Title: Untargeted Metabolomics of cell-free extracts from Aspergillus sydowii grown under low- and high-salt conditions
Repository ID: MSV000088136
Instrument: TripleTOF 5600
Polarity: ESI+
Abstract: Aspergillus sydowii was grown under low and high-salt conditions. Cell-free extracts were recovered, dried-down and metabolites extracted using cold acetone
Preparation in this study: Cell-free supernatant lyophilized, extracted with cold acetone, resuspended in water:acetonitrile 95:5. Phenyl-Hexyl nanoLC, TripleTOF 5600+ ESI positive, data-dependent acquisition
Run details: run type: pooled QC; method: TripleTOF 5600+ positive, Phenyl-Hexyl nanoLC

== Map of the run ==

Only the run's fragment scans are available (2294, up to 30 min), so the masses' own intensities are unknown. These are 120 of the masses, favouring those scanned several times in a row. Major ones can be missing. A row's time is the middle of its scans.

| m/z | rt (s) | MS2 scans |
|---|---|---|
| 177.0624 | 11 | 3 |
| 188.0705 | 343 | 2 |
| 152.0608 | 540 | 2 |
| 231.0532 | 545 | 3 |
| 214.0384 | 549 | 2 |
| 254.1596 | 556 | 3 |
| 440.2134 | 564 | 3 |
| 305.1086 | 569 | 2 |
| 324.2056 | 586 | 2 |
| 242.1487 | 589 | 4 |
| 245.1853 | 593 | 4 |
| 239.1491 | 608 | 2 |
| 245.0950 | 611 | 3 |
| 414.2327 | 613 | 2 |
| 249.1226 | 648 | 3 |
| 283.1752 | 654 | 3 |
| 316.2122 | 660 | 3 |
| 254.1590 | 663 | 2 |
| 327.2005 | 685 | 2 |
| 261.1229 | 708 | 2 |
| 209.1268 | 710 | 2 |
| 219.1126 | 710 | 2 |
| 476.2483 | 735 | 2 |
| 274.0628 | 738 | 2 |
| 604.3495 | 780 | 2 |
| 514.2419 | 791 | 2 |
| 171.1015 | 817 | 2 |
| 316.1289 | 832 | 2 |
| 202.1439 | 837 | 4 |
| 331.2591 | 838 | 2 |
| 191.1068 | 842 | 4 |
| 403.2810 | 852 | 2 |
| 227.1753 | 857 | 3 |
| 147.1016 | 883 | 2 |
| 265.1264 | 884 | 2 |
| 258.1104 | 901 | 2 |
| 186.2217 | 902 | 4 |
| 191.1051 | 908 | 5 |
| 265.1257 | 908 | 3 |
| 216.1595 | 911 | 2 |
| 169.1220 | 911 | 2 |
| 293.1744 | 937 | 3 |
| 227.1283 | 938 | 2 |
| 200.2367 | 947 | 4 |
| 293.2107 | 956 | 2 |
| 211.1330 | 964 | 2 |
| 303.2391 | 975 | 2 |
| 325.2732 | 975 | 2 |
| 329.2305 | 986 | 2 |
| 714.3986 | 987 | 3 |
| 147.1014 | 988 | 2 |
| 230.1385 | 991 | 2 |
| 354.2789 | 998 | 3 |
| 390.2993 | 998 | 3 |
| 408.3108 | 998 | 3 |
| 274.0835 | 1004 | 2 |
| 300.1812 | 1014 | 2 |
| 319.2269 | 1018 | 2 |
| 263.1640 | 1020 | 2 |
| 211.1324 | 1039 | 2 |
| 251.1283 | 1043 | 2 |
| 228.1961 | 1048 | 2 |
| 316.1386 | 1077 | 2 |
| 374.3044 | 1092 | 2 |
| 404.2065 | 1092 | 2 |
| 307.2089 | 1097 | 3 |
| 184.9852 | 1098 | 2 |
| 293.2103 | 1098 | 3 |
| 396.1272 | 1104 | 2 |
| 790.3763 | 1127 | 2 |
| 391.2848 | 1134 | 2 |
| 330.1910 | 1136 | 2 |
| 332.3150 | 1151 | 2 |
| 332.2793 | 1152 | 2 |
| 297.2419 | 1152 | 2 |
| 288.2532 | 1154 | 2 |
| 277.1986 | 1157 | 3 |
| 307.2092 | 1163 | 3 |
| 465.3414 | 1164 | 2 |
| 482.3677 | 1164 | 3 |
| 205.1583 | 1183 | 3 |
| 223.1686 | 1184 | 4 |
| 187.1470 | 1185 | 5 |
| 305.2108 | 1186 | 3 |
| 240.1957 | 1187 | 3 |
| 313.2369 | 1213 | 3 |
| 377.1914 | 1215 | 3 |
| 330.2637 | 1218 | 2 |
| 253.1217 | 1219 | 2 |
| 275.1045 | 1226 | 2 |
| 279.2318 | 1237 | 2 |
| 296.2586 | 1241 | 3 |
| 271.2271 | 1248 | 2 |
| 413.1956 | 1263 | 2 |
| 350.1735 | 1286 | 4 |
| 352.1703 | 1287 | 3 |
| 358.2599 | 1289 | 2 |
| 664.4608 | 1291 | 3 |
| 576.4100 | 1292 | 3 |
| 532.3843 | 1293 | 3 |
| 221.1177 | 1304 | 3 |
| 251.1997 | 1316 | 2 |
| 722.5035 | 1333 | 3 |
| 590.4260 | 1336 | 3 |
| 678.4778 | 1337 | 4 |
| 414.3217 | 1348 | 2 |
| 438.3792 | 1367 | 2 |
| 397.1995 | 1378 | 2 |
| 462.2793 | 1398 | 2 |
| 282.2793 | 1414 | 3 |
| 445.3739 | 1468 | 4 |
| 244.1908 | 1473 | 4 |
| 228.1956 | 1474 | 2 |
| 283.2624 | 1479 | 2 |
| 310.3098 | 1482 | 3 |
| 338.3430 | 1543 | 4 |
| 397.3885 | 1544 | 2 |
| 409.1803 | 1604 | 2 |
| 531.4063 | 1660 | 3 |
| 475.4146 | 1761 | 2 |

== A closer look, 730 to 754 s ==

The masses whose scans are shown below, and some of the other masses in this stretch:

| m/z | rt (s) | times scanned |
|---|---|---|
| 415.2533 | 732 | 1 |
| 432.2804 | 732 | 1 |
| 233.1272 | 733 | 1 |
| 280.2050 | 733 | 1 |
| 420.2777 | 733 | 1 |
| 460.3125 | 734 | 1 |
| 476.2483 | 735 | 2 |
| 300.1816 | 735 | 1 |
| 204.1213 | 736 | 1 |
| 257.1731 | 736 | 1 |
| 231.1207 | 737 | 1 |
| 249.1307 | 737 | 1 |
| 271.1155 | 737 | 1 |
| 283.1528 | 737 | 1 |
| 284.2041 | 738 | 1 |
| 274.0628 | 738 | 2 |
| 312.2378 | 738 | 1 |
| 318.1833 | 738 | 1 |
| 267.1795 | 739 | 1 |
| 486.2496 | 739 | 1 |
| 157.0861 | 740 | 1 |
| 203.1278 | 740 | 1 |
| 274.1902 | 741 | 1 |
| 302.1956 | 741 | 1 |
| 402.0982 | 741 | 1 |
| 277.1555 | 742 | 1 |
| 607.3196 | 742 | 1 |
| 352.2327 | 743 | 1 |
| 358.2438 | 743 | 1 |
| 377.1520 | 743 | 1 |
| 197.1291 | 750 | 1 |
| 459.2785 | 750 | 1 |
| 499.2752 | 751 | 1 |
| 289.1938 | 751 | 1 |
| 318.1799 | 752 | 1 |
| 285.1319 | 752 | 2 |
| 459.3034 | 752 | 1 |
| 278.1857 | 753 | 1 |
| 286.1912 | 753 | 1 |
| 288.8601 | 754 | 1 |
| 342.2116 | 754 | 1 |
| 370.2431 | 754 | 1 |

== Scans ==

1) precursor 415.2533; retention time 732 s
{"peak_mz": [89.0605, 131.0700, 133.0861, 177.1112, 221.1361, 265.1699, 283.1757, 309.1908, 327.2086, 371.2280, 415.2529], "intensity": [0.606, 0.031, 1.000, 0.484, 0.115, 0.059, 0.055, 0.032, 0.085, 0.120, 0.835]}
Fragment formulas: 371.2280 C16H35O9+, 309.1908 C14H29O7+, 283.1757 C12H27O7+, 177.1112 C8H17O4+, 133.0861 C6H13O3+, 89.0605 C4H9O2+. C18H38O10, seen as [M+H]+. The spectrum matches Nonaethylene glycol, OCCOCCOCCOCCOCCOCCOCCOCCOCCO (MSI level 2). (Organic oxygen compounds / Organooxygen compounds)

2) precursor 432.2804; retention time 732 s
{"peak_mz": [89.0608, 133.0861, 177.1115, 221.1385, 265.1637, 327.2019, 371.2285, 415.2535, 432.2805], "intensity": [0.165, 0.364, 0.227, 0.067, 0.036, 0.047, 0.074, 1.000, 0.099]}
Elutes with scan 1, and together they fit one molecule, C18H38O10, as [M+H]+ there and [M+NH4]+ here. Precursor loses NH3 to 415.2535. [M+NH4]+ of C18H38O10, probably Nonaethylene glycol, OCCOCCOCCOCCOCCOCCOCCOCCOCCO. (p = 0.86). Likely class: Organooxygen compounds.
Candidates for C18H38O10 [M+NH4]+, with the chance of each: Nonaethylene glycol, OCCOCCOCCOCCOCCOCCOCCOCCOCCO 0.86; none of these 0.14

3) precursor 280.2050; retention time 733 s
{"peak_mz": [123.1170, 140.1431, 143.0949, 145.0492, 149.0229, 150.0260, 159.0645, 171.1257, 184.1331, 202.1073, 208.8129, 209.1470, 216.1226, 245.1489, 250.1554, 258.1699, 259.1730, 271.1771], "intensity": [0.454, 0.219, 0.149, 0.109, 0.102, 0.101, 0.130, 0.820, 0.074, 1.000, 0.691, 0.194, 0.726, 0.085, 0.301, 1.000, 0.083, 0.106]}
Small ions: 140.1431 C9H18N+, 123.1170 C9H15+. No formula scored well. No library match.

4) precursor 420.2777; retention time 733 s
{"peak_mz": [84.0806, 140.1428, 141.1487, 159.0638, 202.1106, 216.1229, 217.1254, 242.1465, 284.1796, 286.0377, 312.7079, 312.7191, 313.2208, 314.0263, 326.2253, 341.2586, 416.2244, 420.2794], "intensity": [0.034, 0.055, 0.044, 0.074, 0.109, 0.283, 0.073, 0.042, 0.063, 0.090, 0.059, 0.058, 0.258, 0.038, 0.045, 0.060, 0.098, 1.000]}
Small ions: 140.1428 C9H18N+, 84.0806 C5H10N+. No formula scored well. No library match.

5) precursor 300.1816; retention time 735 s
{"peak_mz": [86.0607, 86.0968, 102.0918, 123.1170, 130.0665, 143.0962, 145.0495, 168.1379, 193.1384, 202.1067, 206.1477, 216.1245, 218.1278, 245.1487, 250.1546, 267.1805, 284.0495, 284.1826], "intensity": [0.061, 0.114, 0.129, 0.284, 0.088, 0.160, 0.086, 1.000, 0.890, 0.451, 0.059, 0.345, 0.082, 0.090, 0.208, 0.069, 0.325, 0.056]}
Small ions: 130.0665 C9H8N+, 123.1170 C9H15+, 86.0968 C5H12N+, 86.0607 C4H8NO+. No formula scored well. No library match.

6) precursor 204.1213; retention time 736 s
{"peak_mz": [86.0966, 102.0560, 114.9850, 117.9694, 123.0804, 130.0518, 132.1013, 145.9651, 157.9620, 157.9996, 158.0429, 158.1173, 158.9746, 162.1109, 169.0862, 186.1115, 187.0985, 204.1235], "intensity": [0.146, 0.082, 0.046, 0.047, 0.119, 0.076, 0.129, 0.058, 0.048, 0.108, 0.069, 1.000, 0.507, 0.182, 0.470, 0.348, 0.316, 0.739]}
Precursor loses H2O to 186.1115, C2H2O to 162.1109, CH2O2 to 158.1173. Best ion formula, uncertain: C9H18NO4+. (p = 0.86) Likely class: Carboxylic acids and derivatives.

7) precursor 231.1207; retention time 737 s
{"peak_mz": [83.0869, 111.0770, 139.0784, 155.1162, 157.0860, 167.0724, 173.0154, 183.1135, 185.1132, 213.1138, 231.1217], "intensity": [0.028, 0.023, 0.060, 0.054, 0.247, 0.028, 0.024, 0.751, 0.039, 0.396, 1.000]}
Best ion formula, uncertain: C11H19O5+. The call may need more than this one scan.

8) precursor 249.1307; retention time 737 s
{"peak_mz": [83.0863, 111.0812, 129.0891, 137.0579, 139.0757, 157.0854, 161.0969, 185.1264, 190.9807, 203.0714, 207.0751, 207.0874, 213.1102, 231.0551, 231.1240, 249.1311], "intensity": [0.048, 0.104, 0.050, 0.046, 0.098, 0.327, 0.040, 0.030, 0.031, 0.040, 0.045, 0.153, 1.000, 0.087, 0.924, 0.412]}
Precursor loses 2 H2O to 213.1102. Small ions: 111.0812 C7H11O+. No formula scored well. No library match.

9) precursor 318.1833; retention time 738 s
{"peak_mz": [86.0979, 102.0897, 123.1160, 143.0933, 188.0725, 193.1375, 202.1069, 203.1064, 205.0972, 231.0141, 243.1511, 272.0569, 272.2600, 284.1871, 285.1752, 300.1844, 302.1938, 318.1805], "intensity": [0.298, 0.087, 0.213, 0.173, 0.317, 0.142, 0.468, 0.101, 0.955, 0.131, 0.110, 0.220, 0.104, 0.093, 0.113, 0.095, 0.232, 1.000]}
Precursor loses C2H5NO2 to 243.1511. Assigned product ions: 243.1511 C15H19N2O+, 205.0972 C11H13N2O2+, 203.1064 C13H15O2+, 123.1160 C9H15+. [M+H]+ of C17H23N3O3; a weak lead is H-ile-trp-oh, CCC(C)C(N)C(=O)NC(Cc1c[nH]c2ccccc12)C(=O)O or something close to it.

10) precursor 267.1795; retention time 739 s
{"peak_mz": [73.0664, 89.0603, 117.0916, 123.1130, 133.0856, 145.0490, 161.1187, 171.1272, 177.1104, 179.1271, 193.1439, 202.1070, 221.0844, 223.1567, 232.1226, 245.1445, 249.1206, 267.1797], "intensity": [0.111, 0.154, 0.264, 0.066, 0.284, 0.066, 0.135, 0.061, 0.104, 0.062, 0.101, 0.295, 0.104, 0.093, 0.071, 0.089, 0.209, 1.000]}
Likely formula C12H26O6 ([M+H]+, ion C12H27O6+).

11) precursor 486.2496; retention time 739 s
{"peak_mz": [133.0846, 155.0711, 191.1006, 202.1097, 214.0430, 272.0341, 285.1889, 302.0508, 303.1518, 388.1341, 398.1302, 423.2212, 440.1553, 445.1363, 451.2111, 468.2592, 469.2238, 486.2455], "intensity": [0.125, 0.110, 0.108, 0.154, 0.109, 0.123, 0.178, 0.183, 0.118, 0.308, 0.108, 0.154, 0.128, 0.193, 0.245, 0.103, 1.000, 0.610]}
Precursor loses NH3 to 469.2238, H2O + NH3 to 451.2111. Small ions: 155.0711 C8H11O3+. No formula scored well. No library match.

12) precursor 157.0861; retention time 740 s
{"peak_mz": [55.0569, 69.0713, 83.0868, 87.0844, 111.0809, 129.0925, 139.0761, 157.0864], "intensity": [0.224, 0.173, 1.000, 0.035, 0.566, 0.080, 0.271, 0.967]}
Ion formula C8H13O3+; adduct and structure open. (p = 1.00)

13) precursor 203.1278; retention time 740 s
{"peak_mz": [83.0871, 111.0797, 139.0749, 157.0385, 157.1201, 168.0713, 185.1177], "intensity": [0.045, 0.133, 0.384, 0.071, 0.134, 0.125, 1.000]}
Precursor loses H2O to 185.1177. Best ion formula, uncertain: C10H19O4+. (p = 0.65).
Candidates for C10H18O4 [M+H]+, with the chance of each: 8-ethoxy-8-oxooctanoic acid, CCOC(=O)CCCCCCC(=O)O 0.36; Sebacic acid, O=C(O)CCCCCCCCC(=O)O 0.03; none of these 0.61

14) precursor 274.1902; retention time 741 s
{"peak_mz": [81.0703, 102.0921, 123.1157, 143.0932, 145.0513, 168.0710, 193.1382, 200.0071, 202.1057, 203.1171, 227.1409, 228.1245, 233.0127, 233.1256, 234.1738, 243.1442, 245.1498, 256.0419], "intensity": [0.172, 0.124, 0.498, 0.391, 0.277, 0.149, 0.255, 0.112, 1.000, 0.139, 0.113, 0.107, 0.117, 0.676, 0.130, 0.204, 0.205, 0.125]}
Small ions: 102.0921 C5H12NO+, 81.0703 C6H9+. No formula scored well. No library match.

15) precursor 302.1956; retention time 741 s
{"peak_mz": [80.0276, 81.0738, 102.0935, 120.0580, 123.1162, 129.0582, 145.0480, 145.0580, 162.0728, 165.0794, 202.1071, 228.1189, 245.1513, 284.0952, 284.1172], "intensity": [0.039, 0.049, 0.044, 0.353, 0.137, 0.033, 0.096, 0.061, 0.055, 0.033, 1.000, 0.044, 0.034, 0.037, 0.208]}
Fragments: 202.1071 C9H16NO4+, 123.1162 C9H15+. Likely formula C15H27NO5 ([M+H]+, ion C15H28NO5+). (p = 0.79).
Candidates for C15H27NO5 [M+H]+, with the chance of each: CC1(C)CC(O)CC(C)(C)N1CCOC(=O)CCC(=O)O 0.46; none of these 0.54

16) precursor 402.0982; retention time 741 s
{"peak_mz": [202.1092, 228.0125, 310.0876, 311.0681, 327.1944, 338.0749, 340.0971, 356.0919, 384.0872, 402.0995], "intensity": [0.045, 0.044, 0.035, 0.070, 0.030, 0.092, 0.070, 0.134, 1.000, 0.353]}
Precursor loses H2O to 384.0872, CH2O2 to 356.0919. Candidate ion formulas, none certain: C15H20N3O8S+ 0.11. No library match.

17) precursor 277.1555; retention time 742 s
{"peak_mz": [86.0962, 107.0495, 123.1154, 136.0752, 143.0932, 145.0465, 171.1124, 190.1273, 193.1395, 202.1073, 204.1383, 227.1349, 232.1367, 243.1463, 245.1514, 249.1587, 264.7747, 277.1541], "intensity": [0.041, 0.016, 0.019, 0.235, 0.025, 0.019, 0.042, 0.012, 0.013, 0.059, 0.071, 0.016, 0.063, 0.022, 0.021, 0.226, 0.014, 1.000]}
[M+H]+ of C15H20N2O3; a weak lead is Cyclo(Tyr-Leu), CC(C)CC1NC(=O)C(Cc2ccc(O)cc2)NC1=O or something close to it. (p = 0.57). Likely class: Carboxylic acids and derivatives.
Candidates for C15H20N2O3 [M+H]+, with the chance of each: Cyclo(Tyr-Leu), CC(C)CC1NC(=O)C(Cc2ccc(O)cc2)NC1=O 0.19; CCC(C)C1NC(=O)C(Cc2ccc(O)cc2)NC1=O 0.14; none of these 0.67

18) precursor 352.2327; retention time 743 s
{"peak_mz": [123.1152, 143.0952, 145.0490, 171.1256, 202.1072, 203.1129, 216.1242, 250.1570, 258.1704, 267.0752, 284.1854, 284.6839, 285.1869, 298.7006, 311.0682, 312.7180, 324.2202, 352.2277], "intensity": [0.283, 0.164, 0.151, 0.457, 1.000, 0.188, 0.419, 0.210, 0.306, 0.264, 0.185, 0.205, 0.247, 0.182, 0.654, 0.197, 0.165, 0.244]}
No formula scored well. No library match.

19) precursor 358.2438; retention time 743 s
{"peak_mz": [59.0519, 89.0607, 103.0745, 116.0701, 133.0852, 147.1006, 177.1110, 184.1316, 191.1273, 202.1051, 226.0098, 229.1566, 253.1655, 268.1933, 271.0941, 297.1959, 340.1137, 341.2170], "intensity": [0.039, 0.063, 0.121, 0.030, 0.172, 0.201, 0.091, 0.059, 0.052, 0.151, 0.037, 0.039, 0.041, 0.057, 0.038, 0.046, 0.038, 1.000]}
Precursor loses NH3 to 341.2170. Peaks explained: 341.2170 C15H33O8+, 147.1006 C7H15O3+, 133.0852 C6H13O3+. Tentatively COCCOCCOCCOCCOCCOCCOCCO (C15H32O8, [M+NH4]+). (p = 0.62).
Candidates for C15H32O8 [M+NH4]+, with the chance of each: COCCOCCOCCOCCOCCOCCOCCO 0.62; none of these 0.38

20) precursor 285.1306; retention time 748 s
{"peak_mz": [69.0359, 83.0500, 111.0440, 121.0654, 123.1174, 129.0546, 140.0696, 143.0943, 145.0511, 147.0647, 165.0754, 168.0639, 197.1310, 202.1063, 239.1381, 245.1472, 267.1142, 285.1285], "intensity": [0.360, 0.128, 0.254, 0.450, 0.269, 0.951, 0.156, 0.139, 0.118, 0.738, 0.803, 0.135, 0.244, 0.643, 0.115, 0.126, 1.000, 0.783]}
Small ions: 123.1174 C9H15+, 121.0654 C8H9O+, 83.0500 C5H7O+. No formula scored well. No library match.

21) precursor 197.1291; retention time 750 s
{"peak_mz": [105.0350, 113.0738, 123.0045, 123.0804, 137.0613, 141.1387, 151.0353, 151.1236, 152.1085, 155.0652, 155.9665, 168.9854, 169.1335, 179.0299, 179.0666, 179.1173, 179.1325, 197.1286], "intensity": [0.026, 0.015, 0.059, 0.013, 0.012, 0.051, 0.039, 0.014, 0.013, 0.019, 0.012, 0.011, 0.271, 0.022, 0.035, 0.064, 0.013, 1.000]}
Precursor loses CO to 169.1335. Likely formula C10H16N2O2 ([M+H]+, ion C10H17N2O2+). (p = 0.83)

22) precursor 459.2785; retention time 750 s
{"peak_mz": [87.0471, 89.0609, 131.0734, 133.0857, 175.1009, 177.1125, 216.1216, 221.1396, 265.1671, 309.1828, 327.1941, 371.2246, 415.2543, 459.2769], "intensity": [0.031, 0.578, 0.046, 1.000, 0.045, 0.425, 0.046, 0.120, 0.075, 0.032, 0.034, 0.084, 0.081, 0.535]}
[M+H]+ of C20H42O11. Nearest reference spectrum decaethylene glycol, OCCOCCOCCOCCOCCOCCOCCOCCOCCOCCO; the fit is partial, so an isomer is as likely. (Organooxygen compounds)

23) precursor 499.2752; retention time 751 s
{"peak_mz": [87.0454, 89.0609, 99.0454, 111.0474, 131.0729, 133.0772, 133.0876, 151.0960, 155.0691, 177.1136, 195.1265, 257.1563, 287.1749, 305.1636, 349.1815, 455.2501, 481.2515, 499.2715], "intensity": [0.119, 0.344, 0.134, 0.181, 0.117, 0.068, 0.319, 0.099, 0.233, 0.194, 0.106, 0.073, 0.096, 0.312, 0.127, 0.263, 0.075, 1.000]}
Small ions: 99.0454 C5H7O2+, 89.0609 C4H9O2+. No formula scored well. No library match.

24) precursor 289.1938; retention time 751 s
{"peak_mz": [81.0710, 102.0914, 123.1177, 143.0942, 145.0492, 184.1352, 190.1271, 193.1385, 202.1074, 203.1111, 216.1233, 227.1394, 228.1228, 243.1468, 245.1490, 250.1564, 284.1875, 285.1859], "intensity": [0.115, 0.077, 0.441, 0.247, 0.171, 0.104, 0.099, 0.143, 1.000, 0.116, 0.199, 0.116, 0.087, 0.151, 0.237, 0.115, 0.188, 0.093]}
Small ions: 123.1177 C9H15+, 81.0710 C6H9+. No formula scored well. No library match.

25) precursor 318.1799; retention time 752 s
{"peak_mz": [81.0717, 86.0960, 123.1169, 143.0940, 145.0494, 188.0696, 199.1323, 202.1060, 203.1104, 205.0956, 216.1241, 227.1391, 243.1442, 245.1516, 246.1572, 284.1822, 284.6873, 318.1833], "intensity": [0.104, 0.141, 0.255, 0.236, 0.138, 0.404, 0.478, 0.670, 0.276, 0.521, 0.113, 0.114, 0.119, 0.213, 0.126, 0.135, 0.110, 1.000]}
Best ion formula, uncertain: C17H24N3O3+. A better scan would help confirm this.

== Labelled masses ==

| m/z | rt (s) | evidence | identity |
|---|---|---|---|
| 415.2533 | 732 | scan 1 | putatively Nonaethylene glycol, C18H38O10 [M+H]+, usually a lab contaminant |
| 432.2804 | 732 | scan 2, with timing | probably [M+NH4]+ of the molecule that gives 415.2533 (putatively Nonaethylene glycol), usually a lab contaminant |
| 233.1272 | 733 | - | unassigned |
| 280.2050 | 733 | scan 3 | unassigned |
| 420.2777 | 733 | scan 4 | unassigned |
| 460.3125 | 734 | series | likely an ethoxylated polymer, one of a series 44.026 Da apart in neutral mass |
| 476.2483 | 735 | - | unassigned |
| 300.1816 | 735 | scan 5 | unassigned |
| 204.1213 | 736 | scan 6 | tentatively C9H18NO4+ |
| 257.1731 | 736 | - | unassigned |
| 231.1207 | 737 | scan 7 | tentatively C11H19O5+ |
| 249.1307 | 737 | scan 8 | unassigned |
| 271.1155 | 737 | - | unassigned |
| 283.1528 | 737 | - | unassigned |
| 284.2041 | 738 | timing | probably [M+NH4]+ of the molecule that gives 267.1795 (C12H26O6) |
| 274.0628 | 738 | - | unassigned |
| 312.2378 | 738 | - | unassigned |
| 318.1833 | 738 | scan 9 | tentatively H-ile-trp-oh or an isomer, C17H23N3O3 [M+H]+ |
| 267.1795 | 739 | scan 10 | probably C12H26O6 [M+H]+ |
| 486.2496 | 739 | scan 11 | unassigned |
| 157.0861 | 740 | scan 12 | C8H13O3+ |
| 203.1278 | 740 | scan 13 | tentatively C10H19O4+ |
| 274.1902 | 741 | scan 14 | unassigned |
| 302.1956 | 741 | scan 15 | probably C15H27NO5 [M+H]+ |
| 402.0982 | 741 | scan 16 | unassigned |
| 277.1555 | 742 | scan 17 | tentatively Cyclo(Tyr-Leu) or an isomer, C15H20N2O3 [M+H]+ |
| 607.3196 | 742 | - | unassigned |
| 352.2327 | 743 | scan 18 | unassigned |
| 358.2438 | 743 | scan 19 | tentatively COCCOCCOCCOCCOCCOCCOCCO, C15H32O8 [M+NH4]+, usually a lab contaminant |
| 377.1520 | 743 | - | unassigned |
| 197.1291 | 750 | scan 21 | probably C10H16N2O2 [M+H]+ |
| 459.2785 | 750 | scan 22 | tentatively decaethylene glycol or an isomer, C20H42O11 [M+H]+, usually a lab contaminant |
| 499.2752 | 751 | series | likely an ethoxylated polymer, one of a series 44.026 Da apart in neutral mass |
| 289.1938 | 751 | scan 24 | unassigned |
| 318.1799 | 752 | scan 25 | tentatively C17H24N3O3+ |
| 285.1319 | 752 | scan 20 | unassigned |
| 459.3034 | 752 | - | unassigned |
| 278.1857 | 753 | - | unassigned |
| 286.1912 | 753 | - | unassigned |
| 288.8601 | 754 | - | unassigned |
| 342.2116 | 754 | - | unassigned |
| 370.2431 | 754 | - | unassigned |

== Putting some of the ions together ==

- At 732 s, 2 masses probably come from one molecule, putatively Nonaethylene glycol (C18H38O10), usually a lab contaminant: 415.2533 [M+H]+ and 432.2804 [M+NH4]+.
- At 739 s, 2 masses probably come from one molecule, C12H26O6: 267.1795 [M+H]+ and 284.2041 [M+NH4]+.